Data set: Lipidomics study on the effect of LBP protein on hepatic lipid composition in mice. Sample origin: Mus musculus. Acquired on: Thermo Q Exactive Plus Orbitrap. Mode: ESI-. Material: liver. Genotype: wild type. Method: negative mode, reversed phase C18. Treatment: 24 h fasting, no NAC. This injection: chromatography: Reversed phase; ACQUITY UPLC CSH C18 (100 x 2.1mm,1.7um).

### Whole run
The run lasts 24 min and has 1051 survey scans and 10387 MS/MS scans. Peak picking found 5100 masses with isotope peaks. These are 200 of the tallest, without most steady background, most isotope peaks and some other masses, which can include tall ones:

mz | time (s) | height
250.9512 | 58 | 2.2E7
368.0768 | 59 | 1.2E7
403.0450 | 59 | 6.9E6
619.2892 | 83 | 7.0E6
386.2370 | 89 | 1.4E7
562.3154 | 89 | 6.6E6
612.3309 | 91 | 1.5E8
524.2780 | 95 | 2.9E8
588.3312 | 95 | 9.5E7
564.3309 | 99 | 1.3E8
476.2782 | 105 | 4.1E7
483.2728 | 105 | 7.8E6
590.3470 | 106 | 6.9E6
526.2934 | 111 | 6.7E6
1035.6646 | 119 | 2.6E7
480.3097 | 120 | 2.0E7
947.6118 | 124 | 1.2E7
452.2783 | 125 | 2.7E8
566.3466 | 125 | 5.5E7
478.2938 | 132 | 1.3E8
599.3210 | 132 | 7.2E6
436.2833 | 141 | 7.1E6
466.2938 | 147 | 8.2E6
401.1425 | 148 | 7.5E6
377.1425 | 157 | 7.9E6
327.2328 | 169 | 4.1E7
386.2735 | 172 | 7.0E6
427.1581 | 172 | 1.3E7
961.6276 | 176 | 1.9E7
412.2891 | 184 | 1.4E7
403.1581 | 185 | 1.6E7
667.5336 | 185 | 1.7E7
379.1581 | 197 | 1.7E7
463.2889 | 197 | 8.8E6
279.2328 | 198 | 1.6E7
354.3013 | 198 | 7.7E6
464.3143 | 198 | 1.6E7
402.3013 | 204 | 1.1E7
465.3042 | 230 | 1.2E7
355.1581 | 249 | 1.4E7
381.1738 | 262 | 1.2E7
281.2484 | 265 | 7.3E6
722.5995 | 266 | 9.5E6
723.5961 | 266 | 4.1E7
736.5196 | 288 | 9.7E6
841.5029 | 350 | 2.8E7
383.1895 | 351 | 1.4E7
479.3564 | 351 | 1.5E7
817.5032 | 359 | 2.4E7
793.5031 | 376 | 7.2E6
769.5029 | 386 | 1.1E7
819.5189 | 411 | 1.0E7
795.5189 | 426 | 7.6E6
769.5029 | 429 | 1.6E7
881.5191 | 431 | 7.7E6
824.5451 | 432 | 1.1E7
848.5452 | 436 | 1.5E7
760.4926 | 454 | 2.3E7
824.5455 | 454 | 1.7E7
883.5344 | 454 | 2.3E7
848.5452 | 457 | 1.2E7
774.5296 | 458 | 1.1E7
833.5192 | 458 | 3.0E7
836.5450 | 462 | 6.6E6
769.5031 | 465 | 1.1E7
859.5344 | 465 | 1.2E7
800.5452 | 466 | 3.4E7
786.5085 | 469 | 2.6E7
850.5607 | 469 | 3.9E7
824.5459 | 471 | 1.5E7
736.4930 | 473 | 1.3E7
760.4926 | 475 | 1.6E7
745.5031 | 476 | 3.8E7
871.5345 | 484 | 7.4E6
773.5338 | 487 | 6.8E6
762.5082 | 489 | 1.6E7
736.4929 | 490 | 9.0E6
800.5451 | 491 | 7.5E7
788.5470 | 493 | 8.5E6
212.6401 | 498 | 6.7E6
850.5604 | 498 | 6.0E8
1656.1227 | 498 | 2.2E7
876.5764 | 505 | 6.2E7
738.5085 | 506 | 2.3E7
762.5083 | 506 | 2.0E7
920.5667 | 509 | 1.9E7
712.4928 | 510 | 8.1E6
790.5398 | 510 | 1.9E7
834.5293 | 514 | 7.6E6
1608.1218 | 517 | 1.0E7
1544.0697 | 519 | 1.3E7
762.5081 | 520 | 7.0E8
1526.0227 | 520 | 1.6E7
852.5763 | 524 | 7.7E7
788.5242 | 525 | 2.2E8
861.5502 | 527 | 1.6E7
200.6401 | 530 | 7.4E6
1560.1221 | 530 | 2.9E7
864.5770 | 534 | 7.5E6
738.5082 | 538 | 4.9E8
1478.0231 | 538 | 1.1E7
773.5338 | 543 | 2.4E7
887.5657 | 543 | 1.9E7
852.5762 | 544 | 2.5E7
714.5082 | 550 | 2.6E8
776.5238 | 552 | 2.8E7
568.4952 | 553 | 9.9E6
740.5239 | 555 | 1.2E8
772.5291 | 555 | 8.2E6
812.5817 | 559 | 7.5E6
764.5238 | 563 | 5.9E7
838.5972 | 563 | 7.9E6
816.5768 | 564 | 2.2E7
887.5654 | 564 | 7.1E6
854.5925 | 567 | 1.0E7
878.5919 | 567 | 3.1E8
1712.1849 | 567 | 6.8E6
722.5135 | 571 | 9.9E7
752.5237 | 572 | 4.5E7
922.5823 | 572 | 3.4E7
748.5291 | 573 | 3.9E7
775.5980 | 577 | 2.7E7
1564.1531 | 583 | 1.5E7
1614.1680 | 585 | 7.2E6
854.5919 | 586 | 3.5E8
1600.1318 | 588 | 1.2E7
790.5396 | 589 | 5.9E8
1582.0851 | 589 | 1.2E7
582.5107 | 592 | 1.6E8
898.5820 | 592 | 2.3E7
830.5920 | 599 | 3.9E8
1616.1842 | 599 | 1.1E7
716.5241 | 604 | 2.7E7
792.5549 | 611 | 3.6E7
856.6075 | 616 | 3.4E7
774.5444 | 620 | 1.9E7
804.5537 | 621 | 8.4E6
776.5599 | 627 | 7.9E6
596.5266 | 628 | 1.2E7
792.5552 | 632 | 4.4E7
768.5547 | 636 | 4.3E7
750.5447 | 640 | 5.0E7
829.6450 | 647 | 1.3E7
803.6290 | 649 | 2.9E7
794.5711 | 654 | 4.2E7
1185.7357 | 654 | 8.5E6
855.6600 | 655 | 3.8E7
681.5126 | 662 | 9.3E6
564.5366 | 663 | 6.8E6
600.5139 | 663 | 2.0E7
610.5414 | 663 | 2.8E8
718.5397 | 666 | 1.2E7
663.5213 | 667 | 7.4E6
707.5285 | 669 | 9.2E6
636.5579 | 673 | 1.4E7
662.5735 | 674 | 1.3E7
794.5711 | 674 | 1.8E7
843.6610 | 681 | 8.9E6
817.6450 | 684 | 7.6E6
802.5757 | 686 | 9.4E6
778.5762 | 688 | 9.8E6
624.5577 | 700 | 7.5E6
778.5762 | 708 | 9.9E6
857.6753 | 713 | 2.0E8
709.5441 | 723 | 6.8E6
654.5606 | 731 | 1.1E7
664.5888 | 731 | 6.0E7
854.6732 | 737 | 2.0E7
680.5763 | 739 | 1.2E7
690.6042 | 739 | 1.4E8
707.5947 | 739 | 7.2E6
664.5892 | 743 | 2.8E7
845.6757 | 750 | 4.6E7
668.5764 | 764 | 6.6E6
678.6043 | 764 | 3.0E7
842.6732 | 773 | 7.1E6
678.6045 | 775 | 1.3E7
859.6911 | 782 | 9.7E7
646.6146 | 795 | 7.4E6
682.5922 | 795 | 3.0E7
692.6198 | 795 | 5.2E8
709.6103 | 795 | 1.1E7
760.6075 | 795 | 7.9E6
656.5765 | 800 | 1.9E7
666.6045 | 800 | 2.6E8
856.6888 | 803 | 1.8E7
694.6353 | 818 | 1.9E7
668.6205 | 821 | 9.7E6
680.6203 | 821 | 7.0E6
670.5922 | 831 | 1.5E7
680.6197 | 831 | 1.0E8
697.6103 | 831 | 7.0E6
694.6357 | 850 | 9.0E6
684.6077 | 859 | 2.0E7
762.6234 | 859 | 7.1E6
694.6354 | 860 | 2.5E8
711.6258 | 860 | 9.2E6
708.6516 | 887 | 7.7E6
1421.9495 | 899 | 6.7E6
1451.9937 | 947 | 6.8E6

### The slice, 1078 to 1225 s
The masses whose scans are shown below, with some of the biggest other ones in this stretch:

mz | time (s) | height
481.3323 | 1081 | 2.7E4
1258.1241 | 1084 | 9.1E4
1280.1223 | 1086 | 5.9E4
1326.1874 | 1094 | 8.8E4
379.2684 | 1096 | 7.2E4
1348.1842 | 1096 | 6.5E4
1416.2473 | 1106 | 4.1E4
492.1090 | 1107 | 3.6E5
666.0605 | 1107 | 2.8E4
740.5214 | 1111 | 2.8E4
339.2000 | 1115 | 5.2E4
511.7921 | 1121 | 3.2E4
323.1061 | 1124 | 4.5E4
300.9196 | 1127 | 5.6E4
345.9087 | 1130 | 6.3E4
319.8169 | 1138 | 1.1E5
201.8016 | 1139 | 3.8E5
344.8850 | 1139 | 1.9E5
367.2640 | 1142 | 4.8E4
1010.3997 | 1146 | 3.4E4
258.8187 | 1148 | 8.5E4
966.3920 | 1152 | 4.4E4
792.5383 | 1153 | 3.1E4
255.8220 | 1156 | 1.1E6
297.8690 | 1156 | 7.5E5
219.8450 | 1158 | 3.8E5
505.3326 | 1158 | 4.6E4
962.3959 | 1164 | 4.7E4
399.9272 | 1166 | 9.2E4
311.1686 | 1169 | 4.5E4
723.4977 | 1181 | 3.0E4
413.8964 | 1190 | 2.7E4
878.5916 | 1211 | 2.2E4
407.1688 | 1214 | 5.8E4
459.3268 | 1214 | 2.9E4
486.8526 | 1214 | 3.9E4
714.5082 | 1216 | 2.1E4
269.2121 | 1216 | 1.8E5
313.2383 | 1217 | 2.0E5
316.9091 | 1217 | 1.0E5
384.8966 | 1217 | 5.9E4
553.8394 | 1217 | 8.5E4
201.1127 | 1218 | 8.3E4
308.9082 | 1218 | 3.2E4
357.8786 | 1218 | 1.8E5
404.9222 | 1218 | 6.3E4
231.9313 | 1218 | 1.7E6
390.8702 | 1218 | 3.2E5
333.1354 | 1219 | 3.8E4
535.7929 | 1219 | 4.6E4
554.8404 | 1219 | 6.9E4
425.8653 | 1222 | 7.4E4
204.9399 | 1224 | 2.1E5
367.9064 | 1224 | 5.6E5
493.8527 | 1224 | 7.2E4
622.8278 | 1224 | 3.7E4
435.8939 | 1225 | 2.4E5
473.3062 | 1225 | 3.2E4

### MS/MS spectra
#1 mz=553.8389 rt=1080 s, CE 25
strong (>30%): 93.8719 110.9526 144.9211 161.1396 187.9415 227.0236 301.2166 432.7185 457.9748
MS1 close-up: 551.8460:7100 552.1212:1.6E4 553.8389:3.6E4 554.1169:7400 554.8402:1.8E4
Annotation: Likely inorganic or metal-containing ion.

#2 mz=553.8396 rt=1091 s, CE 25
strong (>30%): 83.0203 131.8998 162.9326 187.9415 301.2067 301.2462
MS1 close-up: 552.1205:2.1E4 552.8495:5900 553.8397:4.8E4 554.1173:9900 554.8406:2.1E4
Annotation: Likely inorganic or metal-containing ion. A better scan would help confirm this.

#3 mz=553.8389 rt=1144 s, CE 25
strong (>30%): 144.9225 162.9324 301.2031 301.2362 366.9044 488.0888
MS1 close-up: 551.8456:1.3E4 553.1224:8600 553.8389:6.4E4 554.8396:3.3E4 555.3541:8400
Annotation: Likely inorganic or metal-containing ion. A better scan would help confirm this.

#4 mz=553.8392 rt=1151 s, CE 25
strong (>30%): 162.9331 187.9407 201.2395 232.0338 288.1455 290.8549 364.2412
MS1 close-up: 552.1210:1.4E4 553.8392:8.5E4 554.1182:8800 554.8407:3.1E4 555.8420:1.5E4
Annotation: Likely inorganic or metal-containing ion. A better scan would help confirm this.

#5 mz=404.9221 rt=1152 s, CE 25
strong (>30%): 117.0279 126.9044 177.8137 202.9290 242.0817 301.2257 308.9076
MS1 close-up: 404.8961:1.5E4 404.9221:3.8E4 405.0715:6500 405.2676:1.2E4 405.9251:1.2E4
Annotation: Likely inorganic or metal-containing ion.

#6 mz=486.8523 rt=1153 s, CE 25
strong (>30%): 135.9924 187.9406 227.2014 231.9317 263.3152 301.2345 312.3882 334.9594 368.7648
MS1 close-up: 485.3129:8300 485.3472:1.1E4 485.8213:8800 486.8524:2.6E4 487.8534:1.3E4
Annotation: Likely inorganic or metal-containing ion. A better scan would help confirm this.

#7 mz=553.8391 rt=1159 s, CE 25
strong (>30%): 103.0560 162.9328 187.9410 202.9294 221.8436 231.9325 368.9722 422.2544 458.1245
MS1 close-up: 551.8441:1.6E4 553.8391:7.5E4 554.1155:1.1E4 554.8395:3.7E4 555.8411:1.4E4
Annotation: Likely inorganic or metal-containing ion.

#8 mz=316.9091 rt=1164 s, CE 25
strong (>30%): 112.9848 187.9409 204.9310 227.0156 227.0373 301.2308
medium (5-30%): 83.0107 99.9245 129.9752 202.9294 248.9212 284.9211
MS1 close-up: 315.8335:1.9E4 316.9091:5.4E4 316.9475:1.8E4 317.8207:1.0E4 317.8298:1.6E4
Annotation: Likely inorganic or metal-containing ion.

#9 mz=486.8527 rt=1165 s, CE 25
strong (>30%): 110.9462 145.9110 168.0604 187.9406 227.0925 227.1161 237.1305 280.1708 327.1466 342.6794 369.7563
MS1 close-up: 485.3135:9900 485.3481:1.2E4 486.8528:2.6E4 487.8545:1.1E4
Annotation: Likely inorganic or metal-containing ion. A better scan would help confirm this.

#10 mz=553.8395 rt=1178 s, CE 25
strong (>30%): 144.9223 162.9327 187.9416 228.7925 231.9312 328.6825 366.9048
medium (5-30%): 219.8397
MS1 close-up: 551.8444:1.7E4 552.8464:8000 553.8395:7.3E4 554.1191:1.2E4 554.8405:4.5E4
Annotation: Likely inorganic or metal-containing ion.

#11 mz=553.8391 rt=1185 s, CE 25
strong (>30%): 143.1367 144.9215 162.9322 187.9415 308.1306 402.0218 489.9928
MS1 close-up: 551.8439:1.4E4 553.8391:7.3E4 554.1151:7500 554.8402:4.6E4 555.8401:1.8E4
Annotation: Likely inorganic or metal-containing ion. A better scan would help confirm this.

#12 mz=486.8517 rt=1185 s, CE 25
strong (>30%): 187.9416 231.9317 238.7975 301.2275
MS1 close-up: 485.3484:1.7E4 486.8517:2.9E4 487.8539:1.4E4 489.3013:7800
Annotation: Likely inorganic or metal-containing ion. A better scan would help confirm this.

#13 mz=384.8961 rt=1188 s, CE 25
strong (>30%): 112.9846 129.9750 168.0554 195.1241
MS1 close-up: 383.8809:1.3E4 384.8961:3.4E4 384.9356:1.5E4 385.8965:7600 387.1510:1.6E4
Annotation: Likely inorganic or metal-containing ion. A better scan would help confirm this.

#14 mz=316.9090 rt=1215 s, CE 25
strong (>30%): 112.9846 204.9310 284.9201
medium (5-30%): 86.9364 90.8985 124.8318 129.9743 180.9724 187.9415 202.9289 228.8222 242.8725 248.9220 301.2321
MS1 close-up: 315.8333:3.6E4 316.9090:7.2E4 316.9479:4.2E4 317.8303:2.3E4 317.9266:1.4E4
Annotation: Likely inorganic or metal-containing ion.

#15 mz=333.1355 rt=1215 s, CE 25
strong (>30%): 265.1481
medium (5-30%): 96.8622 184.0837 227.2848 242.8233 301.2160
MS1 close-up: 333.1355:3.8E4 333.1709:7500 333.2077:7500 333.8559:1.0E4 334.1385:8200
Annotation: Tentative composition C13H26NaO6S-. Another ion of the same compound would help confirm this.
Peaks:
  265.1481 = C12H25O4S- loss of CHNaO2

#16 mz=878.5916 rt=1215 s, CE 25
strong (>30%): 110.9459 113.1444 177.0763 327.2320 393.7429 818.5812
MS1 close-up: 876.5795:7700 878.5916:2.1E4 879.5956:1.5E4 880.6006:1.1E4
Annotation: Tentative composition C49H85NO10P-. Class: Glycerophospholipids.
Peaks:
  177.0763 = C7H13O5-
  327.2320 = C22H31O2-
  818.5812 = C48H83O8P-•

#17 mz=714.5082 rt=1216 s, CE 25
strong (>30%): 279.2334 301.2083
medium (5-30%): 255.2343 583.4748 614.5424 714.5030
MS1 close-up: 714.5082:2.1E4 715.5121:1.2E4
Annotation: Probably PE 34:2, C39H74NO8P, as [M-H]-.
Peaks:
  279.2334 = C18H31O2-
  714.5030 = C39H73NO8P- (precursor)

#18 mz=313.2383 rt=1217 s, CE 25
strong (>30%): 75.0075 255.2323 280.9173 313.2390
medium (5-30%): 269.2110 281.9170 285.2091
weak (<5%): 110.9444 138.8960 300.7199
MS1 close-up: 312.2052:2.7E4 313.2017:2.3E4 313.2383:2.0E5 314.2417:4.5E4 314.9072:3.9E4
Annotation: C18H33O4-; most likely C18H34O4 as [M-H]-. No structure assigned.

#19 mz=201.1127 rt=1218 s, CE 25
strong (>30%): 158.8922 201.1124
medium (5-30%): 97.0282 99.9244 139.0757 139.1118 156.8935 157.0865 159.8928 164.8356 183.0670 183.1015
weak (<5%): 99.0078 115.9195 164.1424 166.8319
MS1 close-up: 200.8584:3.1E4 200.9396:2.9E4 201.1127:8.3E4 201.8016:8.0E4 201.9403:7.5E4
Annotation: Formula: undetermined. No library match. The spectrum may be mixed.

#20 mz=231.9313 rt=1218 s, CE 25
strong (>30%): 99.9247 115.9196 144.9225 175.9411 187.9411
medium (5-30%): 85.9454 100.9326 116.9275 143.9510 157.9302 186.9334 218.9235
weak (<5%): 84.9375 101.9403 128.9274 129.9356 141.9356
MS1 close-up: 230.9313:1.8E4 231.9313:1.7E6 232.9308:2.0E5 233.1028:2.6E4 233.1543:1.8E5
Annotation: Likely inorganic or metal-containing ion.

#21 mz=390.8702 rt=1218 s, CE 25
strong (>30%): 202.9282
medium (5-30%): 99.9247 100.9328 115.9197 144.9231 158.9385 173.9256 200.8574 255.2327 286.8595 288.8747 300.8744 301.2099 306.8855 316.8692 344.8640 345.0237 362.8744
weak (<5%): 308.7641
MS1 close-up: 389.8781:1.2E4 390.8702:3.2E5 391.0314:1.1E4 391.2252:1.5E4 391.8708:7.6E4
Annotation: Likely inorganic or metal-containing ion.

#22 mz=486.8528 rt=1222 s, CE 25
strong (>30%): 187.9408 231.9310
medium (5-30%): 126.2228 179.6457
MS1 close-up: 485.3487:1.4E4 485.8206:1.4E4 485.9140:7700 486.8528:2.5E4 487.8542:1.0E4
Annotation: Likely inorganic or metal-containing ion. A better scan would help confirm this.

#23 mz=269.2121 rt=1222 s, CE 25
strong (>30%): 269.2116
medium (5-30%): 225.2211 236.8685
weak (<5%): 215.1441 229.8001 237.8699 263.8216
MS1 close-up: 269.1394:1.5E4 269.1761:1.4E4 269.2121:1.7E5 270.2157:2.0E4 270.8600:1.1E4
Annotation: Tentative composition C16H29O3-. A better scan would help confirm this.

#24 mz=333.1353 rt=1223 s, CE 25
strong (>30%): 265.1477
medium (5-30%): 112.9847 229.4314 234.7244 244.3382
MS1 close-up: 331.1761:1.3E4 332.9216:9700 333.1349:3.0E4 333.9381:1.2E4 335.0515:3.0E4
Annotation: Tentatively Dodecyl sulfate, CCCCCCCCCCCCOS(=O)(=O)O or a related isomer (C12H26O4S, [M-H+HCOONa]-). Another ion of the same compound would help confirm this.
Peaks:
  112.9847 = C2H2NaO4-
  265.1477 = C12H25O4S- loss of CHNaO2

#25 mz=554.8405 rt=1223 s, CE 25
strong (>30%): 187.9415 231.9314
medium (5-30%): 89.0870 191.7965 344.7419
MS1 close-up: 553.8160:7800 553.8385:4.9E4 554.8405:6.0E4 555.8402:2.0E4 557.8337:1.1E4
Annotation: Likely inorganic or metal-containing ion.

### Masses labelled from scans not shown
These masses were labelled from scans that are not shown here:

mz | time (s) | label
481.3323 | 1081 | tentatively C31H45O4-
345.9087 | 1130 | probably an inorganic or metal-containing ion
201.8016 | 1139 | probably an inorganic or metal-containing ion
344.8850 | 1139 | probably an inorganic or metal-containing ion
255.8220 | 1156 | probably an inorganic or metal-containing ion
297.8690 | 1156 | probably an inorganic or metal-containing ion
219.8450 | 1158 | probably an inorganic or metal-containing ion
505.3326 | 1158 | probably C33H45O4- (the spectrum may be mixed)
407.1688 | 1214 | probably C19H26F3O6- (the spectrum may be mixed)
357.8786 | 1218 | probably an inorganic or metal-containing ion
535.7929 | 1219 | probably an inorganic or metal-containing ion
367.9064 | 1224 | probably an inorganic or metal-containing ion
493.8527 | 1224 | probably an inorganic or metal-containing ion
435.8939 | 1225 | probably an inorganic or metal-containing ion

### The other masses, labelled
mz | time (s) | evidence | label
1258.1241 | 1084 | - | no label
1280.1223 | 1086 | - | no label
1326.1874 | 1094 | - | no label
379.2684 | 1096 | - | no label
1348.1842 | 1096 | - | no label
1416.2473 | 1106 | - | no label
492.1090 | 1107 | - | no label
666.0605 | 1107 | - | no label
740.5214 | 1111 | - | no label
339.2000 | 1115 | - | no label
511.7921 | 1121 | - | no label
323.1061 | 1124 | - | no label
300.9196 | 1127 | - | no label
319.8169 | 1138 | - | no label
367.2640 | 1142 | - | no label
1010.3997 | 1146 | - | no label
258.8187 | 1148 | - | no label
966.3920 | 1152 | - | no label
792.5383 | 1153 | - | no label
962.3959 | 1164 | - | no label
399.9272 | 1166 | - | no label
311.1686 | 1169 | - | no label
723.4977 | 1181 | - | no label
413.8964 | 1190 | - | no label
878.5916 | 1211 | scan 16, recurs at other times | tentatively C49H85NO10P- (perhaps background, or a peak's tail)
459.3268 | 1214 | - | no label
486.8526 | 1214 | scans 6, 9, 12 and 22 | probably an inorganic or metal-containing ion
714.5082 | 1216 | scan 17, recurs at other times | likely PE 34:2, C39H74NO8P [M-H]- (perhaps background, or a peak's tail)
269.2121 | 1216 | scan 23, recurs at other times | tentatively C16H29O3- (perhaps background, or a peak's tail)
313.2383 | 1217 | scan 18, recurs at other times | probably C18H34O4 [M-H]- (perhaps background, or a peak's tail)
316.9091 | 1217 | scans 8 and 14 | probably an inorganic or metal-containing ion
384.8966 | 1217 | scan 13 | probably an inorganic or metal-containing ion
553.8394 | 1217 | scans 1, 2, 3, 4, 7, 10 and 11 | probably an inorganic or metal-containing ion
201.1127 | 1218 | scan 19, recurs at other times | no label (perhaps background, or a peak's tail)
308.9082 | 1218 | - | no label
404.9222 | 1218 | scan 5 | probably an inorganic or metal-containing ion
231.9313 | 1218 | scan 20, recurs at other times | probably an inorganic or metal-containing ion (perhaps background, or a peak's tail)
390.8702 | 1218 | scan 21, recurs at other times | probably an inorganic or metal-containing ion (perhaps background, or a peak's tail)
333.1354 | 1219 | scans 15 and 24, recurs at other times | tentatively Dodecyl sulfate or an isomer, C12H26O4S [M-H+HCOONa]-, usually a lab contaminant (perhaps background, or a peak's tail)
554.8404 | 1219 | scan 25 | probably an inorganic or metal-containing ion
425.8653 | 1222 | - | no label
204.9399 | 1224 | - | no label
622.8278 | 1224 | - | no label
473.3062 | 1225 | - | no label